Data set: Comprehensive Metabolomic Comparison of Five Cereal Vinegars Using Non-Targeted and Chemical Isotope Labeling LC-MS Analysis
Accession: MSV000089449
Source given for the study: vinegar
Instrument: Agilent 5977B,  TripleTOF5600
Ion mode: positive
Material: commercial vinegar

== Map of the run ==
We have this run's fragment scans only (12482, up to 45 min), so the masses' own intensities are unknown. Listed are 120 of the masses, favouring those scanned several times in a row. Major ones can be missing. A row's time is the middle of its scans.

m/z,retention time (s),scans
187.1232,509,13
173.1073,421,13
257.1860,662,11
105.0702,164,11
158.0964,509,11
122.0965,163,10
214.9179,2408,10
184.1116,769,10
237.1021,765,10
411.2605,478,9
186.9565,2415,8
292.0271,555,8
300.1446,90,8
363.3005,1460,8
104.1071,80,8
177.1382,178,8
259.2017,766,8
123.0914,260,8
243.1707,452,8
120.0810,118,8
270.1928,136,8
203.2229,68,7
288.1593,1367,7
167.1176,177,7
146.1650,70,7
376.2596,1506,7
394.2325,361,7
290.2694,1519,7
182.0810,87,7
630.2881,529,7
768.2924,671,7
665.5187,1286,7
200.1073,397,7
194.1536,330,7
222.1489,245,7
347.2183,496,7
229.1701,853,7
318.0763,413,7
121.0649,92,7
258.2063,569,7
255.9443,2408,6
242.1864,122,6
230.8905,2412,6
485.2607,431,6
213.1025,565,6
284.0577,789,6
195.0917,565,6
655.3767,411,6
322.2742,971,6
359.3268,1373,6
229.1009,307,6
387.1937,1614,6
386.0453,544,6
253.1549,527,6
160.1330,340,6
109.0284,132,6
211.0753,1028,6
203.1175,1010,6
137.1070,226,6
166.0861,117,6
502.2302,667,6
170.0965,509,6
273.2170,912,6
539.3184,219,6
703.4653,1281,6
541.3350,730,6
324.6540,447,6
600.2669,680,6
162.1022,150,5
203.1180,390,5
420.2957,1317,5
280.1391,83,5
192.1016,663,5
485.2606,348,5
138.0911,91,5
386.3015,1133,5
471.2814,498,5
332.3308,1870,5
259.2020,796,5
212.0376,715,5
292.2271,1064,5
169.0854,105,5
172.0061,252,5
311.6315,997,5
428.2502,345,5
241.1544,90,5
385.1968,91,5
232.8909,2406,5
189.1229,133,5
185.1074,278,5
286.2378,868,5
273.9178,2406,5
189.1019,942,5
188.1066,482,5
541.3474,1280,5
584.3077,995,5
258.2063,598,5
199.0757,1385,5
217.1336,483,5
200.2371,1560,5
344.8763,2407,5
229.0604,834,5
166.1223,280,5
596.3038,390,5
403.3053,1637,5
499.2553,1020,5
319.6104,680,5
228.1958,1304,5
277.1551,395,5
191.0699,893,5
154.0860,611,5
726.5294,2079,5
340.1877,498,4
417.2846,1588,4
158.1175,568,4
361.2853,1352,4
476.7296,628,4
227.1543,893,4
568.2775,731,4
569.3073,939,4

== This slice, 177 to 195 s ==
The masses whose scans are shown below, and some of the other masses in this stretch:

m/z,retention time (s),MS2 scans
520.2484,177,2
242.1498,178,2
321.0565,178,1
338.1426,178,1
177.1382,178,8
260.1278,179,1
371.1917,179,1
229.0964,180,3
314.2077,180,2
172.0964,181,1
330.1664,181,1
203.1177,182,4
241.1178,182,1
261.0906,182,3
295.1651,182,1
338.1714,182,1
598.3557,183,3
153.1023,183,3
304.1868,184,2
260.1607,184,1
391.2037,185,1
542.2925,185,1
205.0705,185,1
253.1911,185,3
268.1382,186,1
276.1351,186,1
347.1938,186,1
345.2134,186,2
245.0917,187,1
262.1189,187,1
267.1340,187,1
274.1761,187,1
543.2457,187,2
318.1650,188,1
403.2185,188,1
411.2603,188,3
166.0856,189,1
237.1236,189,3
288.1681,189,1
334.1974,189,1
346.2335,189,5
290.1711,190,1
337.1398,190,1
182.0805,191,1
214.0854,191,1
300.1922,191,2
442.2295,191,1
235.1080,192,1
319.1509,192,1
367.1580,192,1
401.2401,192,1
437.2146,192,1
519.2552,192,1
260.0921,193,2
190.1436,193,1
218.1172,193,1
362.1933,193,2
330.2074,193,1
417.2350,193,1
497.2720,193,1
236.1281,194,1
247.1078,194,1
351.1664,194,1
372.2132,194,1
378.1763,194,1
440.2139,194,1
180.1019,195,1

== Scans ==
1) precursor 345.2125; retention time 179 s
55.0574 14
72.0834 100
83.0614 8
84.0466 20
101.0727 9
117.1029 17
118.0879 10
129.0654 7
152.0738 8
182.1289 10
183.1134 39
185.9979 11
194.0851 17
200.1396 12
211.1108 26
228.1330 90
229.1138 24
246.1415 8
The ion is C15H29N4O5+. This scan alone may not settle the call. Much of the strong signal is not assigned to this ion.

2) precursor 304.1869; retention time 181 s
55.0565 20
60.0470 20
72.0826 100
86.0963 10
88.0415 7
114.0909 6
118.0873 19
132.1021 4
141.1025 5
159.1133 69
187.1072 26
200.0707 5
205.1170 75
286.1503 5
Ion formula probably C13H26N3O5+. This scan alone may not settle the call.

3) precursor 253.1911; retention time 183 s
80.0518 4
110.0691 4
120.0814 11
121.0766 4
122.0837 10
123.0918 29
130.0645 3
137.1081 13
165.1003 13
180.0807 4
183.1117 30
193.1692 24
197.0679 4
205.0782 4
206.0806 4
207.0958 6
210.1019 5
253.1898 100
Ion formula probably C14H25N2O2+. This scan alone may not settle the call.
Peaks: 120.0814 C8H10N+; 121.0766 C7H9N2+; 122.0837 C7H10N2+•; 123.0918 C7H11N2+; 130.0645 C9H8N+; 137.1081 C8H13N2+; 193.1692 C12H21N2+ loss of C2H4O2; 253.1898 precursor

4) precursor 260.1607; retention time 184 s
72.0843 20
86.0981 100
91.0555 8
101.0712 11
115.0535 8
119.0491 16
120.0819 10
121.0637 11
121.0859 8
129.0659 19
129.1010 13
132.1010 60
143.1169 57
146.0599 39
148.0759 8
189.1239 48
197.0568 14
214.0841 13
The ion is C11H22N3O4+. This scan alone may not settle the call.

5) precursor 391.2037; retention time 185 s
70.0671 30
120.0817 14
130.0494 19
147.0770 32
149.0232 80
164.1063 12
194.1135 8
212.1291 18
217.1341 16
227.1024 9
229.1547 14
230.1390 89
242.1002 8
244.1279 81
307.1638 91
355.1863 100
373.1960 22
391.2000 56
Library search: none. No confident formula. Losses from the precursor: H2O to 373.1960. Small ions: 120.0817 C8H10N+.

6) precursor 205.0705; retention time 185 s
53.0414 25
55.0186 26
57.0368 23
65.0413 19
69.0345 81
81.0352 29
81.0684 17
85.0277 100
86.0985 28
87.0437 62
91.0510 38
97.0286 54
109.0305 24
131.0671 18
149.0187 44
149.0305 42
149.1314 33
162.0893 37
The ion is C8H13O6+. Much of the strong signal is not assigned to this ion.

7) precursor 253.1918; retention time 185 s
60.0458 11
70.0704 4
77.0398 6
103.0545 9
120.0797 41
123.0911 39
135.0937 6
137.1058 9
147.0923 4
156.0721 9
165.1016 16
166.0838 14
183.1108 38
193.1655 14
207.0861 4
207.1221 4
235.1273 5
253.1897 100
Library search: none. No confident formula. Small ions: 103.0545 C8H7+, 77.0398 C6H5+.

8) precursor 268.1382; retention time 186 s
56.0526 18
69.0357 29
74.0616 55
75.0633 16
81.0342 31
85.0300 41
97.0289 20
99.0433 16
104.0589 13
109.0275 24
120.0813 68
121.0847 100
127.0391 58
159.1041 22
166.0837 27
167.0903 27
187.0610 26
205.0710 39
The ion is C10H22NO7+. This scan alone may not settle the call.

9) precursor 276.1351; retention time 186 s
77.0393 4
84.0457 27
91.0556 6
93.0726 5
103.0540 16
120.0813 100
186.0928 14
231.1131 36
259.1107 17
The ion is C14H18N3O3+. Likely class: Carboxylic acids and derivatives.
Peaks: 77.0393 C6H5+; 84.0457 C4H6NO+; 91.0556 C7H7+; 103.0540 C8H7+; 120.0813 C8H10N+; 186.0928 C12H12NO+ loss of C2H6N2O2; 231.1131 C13H15N2O2+ loss of CH3NO

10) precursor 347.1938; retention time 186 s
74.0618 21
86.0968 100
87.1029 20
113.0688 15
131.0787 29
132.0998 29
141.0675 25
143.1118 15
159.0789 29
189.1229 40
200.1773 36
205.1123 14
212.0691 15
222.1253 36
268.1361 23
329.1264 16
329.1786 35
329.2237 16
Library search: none. No confident formula. Small ions: 86.0968 C5H12N+. Often a marker: 86.0968 (leucine or isoleucine immonium); isomers are possible.

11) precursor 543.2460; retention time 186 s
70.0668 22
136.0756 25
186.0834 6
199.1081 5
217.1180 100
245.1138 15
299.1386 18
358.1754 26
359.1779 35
C27H35N4O8+; most likely C27H34N4O8 as [M+H]+. No structure assigned.
Structure candidates for C27H34N4O8 [M+H]+, most likely first: CC(O)C(NC(=O)C1CCCN1C(=O)C(Cc1ccc(O)cc1)NC(=O)C(N)Cc1ccc(O)cc1)C(=O)O (in silico) 0.14; something else 0.86
Peaks: 136.0756 C8H10NO+; 199.1081 C9H15N2O3+; 217.1180 C9H17N2O4+; 245.1138 C10H17N2O5+; 299.1386 C17H19N2O3+; 358.1754 C19H24N3O4+; 359.1779 C23H23N2O2+

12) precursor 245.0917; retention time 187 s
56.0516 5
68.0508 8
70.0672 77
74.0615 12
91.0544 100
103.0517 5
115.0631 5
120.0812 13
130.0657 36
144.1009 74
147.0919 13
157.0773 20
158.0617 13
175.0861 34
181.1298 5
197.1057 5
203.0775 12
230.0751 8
Ion formula probably C13H13N2O3+.
Peaks: 68.0508 C4H6N+; 91.0544 C7H7+; 103.0517 C3H7N2O2+; 120.0812 C8H10N+; 130.0657 C9H8N+; 147.0919 C9H11N2+ loss of C4H2O3; 157.0773 C10H9N2+ loss of C3H4O3; 158.0617 C10H8NO+ loss of C3H5NO2; 175.0861 C10H11N2O+ loss of C3H2O2

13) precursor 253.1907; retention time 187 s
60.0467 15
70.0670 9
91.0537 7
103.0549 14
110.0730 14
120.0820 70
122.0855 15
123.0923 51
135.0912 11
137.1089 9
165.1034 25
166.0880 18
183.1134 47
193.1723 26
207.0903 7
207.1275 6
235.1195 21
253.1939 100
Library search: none. Formula candidates: C14H25N2O2+, score 0.38. Small ions: 123.0923 C7H11N2+, 120.0820 C8H10N+. Often a marker: 120.0820 (phenylalanine immonium); isomers are possible.

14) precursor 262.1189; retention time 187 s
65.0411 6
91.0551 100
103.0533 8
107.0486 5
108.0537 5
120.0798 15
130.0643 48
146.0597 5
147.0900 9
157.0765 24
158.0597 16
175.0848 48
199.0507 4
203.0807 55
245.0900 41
C13H16N3O3+; most likely C13H15N3O3 as [M+H]+. No structure assigned.
Structure candidates for C13H15N3O3 [M+H]+, most likely first: 2-[(2S,5S)-5-benzyl-3,6-dioxopiperazin-2-yl]acetamide, NC(=O)CC1NC(=O)C(Cc2ccccc2)NC1=O (in silico) 0.21; something else 0.79
Peaks: 91.0551 C7H7+; 107.0486 C7H7O+; 146.0597 C9H8NO+; 157.0765 C10H9N2+; 158.0597 C10H8NO+; 199.0507 C11H7N2O2+; 203.0807 C11H11N2O2+ loss of C2H5NO

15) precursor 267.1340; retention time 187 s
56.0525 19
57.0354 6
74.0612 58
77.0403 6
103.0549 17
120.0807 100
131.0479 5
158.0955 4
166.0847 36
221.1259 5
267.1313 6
The ion is C13H19N2O4+. Likely class: Carboxylic acids and derivatives.
Peaks: 74.0612 C3H8NO+; 103.0549 C8H7+; 120.0807 C8H10N+

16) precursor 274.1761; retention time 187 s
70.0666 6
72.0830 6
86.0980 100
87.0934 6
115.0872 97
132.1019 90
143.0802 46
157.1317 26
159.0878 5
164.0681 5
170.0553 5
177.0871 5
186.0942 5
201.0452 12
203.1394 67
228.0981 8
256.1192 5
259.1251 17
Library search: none. No confident formula. Small ions: 115.0872 C5H11N2O+.

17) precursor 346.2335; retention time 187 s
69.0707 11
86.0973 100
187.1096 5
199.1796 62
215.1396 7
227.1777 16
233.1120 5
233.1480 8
C16H32N3O5+; most likely C16H31N3O5 as [M+H]+. No structure assigned. Likely class: Polypeptides. This scan alone may not settle the call.
Peaks: 69.0707 C5H9+; 86.0973 C5H12N+; 187.1096 C8H15N2O3+; 215.1396 C10H19N2O3+

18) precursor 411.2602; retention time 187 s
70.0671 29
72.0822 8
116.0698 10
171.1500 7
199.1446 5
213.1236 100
[M+H]+ of C20H34N4O5; probably CC(C)C(N)C(=O)NC(C(=O)N1CCCC1C(=O)N1CCCC1C(=O)O)C(C)C or a near isomer. Likely class: Polypeptides.
Peaks: 171.1500 C9H19N2O+; 199.1446 C10H19N2O2+; 213.1236 C10H17N2O3+

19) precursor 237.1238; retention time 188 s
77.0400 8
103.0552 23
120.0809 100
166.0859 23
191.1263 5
C12H17N2O3+; most likely C12H16N2O3 as [M+H]+. No structure assigned.
Structure candidates for C12H16N2O3 [M+H]+, most likely first: 2-(ethylcarbamoylamino)-3-phenylpropanoic acid, CCNC(=O)NC(Cc1ccccc1)C(=O)O 0.14; Ala-phe, CC(N)C(=O)NC(Cc1ccccc1)C(=O)O 0.11; beta-Ala-Phe, NCCC(=O)NC(Cc1ccccc1)C(=O)O 0.05; something else 0.70
Peaks: 103.0552 C8H7+; 120.0809 C8H10N+; 166.0859 C9H12NO2+ loss of C3H5NO

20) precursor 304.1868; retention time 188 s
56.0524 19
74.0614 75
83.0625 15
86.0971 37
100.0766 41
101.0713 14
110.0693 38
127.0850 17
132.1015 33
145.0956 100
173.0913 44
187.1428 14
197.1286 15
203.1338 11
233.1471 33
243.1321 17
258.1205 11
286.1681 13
The ion is C13H26N3O5+. This scan alone may not settle the call.

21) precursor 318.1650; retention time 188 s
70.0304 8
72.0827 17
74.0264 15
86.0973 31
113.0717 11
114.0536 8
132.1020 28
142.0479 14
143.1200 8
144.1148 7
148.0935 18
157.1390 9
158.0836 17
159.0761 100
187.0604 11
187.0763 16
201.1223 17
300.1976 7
Ion formula probably C13H24N3O6+.
Structure candidates for C13H23N3O6 [M+H]+, most likely first: Ala-Asp-Leu, CC(C)CC(NC(=O)C(CC(=O)O)NC(=O)C(C)N)C(=O)O 0.20; Asp-Ala-Ile, CCC(C)C(NC(=O)C(C)NC(=O)C(N)CC(=O)O)C(=O)O 0.06; Ala-Asp-Ile, CCC(C)C(NC(=O)C(CC(=O)O)NC(=O)C(C)N)C(=O)O 0.04; Gly-Glu-Ile, CCC(C)C(NC(=O)C(CCC(=O)O)NC(=O)CN)C(=O)O 0.03; Asp-Ala-Leu, CC(C)CC(NC(=O)C(C)NC(=O)C(N)CC(=O)O)C(=O)O 0.03; something else 0.64
Peaks: 86.0973 C5H12N+; 113.0717 C5H9N2O+; 132.1020 C6H14NO2+; 158.0836 C10H10N2+•; 159.0761 C6H11N2O3+; 187.0604 C8H11O5+; 187.0763 C12H11O2+

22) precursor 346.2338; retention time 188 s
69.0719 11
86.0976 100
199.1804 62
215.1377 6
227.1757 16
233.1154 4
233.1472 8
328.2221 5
[M+H]+ of C16H31N3O5; a weak lead is Leu-Leu-Thr, CC(C)CC(N)C(=O)NC(CC(C)C)C(=O)NC(C(=O)O)C(C)O or something close to it.
Peaks: 86.0976 C5H12N+; 199.1804 C11H23N2O+; 227.1757 C12H23N2O2+; 233.1154 C9H17N2O5+; 328.2221 C16H30N3O4+ loss of H2O

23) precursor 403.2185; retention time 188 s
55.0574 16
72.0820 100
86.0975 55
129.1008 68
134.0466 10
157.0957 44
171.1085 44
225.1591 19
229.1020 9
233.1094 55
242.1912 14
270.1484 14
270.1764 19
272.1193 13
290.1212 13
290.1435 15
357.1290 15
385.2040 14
Ion formula probably C17H31N4O7+.

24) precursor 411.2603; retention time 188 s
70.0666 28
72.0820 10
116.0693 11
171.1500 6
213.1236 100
[M+H]+ of C20H34N4O5; probably CC(C)C(N)C(=O)NC(C(=O)N1CCCC1C(=O)N1CCCC1C(=O)O)C(C)C or a near isomer.
Peaks: 72.0820 C4H10N+; 171.1500 C9H19N2O+; 213.1236 C10H17N2O3+

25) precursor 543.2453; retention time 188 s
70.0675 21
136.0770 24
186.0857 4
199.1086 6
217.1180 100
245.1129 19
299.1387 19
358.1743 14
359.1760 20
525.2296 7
C27H35N4O8+; most likely C27H34N4O8 as [M+H]+. No structure assigned.
Structure candidates for C27H34N4O8 [M+H]+, most likely first: CC(O)C(NC(=O)C1CCCN1C(=O)C(Cc1ccc(O)cc1)NC(=O)C(N)Cc1ccc(O)cc1)C(=O)O (in silico) 0.14; something else 0.86
Peaks: 136.0770 C8H10NO+; 199.1086 C9H15N2O3+; 217.1180 C9H17N2O4+; 245.1129 C10H17N2O5+; 299.1387 C17H19N2O3+; 358.1743 C16H26N2O7+•; 359.1760 C23H23N2O2+

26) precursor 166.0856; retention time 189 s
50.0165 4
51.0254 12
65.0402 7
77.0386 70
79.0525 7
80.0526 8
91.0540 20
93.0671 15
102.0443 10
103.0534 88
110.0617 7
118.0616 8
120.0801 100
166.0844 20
The ion is C9H12NO2+.
Peaks: 77.0386 C6H5+ loss of C3H7NO2; 91.0540 C7H7+ loss of C2H5NO2; 103.0534 C8H7+ loss of CH5NO2; 120.0801 C8H10N+ loss of CH2O2

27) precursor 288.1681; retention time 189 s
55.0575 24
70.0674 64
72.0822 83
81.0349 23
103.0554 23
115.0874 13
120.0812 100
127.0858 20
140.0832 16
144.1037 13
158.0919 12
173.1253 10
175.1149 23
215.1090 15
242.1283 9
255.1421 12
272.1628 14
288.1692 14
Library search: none. No confident formula. Small ions: 120.0812 C8H10N+, 115.0874 C5H11N2O+, 103.0554 C8H7+. Often a marker: 120.0812 (phenylalanine immonium); isomers are possible.

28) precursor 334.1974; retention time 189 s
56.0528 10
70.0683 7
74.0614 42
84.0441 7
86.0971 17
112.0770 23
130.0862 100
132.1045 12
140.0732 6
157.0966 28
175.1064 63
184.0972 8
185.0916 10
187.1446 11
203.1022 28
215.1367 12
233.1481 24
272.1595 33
[M+H]+ of C14H27N3O6; a weak lead is Thr-Thr-Leu, CC(C)CC(NC(=O)C(NC(=O)C(N)C(C)O)C(C)O)C(=O)O or something close to it. Likely class: Polypeptides.
Structure candidates for C14H27N3O6 [M+H]+, most likely first: Thr-Thr-Leu, CC(C)CC(NC(=O)C(NC(=O)C(N)C(C)O)C(C)O)C(=O)O 0.15; Thr-Thr-Ile, CCC(C)C(NC(=O)C(NC(=O)C(N)C(C)O)C(C)O)C(=O)O 0.11; something else 0.74
Peaks: 84.0441 C4H6NO+; 86.0971 C5H12N+; 112.0770 C6H10NO+; 130.0862 C6H12NO2+; 157.0966 C7H13N2O2+; 184.0972 C9H14NO3+; 185.0916 C8H13N2O3+; 187.1446 C9H19N2O2+; 203.1022 C8H15N2O4+; 272.1595 C12H22N3O4+ loss of C2H6O2

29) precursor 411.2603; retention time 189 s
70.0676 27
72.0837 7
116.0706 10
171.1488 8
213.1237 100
[M+H]+ of C20H34N4O5; probably CC(C)C(N)C(=O)NC(C(=O)N1CCCC1C(=O)N1CCCC1C(=O)O)C(C)C or a near isomer.
Peaks: 116.0706 C5H10NO2+; 171.1488 C9H19N2O+; 213.1237 C10H17N2O3+

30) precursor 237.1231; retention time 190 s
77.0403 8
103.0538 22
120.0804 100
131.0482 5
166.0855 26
C12H17N2O3+; most likely C12H16N2O3 as [M+H]+. No structure assigned. Likely class: Carboxylic acids and derivatives.
Structure candidates for C12H16N2O3 [M+H]+, most likely first: 2-(ethylcarbamoylamino)-3-phenylpropanoic acid, CCNC(=O)NC(Cc1ccccc1)C(=O)O 0.14; Ala-phe, CC(N)C(=O)NC(Cc1ccccc1)C(=O)O 0.11; beta-Ala-Phe, NCCC(=O)NC(Cc1ccccc1)C(=O)O 0.05; something else 0.70
Peaks: 103.0538 C8H7+; 120.0804 C8H10N+

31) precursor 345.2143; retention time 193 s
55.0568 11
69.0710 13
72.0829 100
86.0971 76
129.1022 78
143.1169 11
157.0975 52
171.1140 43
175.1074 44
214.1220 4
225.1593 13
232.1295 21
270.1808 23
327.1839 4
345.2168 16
C15H29N4O5+; most likely C15H28N4O5 as [M+H]+. No structure assigned. Likely class: Polypeptides.
Structure candidates for C15H28N4O5 [M+H]+, most likely first: CCC(C)C(NC(=O)CN)C(=O)NC(C(=O)NCC(=O)O)C(C)C (in silico) 0.07; CCC(C)C(N)C(=O)NCC(=O)NC(C(=O)NCC(=O)O)C(C)C (in silico) 0.06; something else 0.87
Peaks: 69.0710 C5H9+; 86.0971 C5H12N+; 129.1022 C6H13N2O+; 157.0975 C7H13N2O2+; 171.1140 C8H15N2O2+; 175.1074 C7H15N2O3+; 225.1593 C12H21N2O2+; 232.1295 C9H18N3O4+; 270.1808 C13H24N3O3+ loss of C2H5NO2; 345.2168 precursor

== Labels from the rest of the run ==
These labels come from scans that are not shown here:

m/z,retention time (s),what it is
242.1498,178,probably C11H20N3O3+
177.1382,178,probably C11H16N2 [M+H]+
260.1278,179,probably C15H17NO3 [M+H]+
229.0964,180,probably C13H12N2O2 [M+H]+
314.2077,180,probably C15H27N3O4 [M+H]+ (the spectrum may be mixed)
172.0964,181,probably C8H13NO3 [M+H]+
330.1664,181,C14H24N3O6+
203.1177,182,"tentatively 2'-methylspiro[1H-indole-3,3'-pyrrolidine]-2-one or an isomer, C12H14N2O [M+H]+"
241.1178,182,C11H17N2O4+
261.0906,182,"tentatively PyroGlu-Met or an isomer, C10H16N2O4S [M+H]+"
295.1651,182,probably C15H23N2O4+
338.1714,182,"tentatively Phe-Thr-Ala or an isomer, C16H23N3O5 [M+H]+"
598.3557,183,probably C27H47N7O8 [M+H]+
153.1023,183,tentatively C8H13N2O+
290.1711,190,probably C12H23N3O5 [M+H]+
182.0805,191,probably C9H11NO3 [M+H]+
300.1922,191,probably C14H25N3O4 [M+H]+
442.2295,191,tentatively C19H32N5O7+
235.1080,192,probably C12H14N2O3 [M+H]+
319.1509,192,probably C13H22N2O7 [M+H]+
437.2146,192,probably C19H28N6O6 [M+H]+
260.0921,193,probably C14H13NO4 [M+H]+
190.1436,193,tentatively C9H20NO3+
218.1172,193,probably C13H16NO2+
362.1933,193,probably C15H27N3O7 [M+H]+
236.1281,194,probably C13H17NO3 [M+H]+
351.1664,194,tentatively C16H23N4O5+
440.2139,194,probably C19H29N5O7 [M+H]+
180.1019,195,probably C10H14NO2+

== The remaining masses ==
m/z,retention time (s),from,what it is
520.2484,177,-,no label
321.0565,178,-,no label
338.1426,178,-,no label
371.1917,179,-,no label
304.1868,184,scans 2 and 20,tentatively C13H26N3O5+
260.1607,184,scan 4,probably C11H22N3O4+
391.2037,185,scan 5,no label
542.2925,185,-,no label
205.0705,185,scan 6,probably C8H13O6+ (the spectrum may be mixed)
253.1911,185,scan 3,tentatively C14H25N2O2+
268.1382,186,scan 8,probably C10H22NO7+
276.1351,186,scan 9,C14H18N3O3+
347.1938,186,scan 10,no label
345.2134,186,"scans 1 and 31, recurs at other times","probably C15H28N4O5 [M+H]+ (perhaps background, or a peak's tail)"
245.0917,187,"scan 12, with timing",probably [M+H-NH3]+ of the molecule that gives 262.1189 (C13H15N3O3)
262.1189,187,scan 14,probably C13H15N3O3 [M+H]+
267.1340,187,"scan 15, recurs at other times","C13H19N2O4+ (perhaps background, or a peak's tail)"
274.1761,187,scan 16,no label
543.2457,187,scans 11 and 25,probably C27H34N4O8 [M+H]+
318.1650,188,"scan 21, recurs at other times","tentatively C13H24N3O6+ (perhaps background, or a peak's tail)"
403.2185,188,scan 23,tentatively C17H31N4O7+
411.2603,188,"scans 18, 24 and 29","likely CC(C)C(N)C(=O)NC(C(=O)N1CCCC1C(=O)N1CCCC1C(=O)O)C(C)C or an isomer, C20H34N4O5 [M+H]+"
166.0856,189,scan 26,C9H12NO2+
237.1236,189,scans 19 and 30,probably C12H16N2O3 [M+H]+
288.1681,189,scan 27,no label
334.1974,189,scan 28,"tentatively Thr-Thr-Leu or an isomer, C14H27N3O6 [M+H]+"
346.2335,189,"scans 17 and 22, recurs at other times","tentatively Leu-Leu-Thr or an isomer, C16H31N3O5 [M+H]+ (perhaps background, or a peak's tail)"
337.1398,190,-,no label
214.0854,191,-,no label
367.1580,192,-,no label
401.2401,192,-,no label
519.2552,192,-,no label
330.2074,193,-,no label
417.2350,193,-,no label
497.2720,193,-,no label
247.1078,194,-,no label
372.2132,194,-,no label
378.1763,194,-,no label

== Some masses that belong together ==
- At 187 s, 2 masses probably come from one molecule, C13H15N3O3: 262.1189 [M+H]+ and 245.0917 [M+H-NH3]+.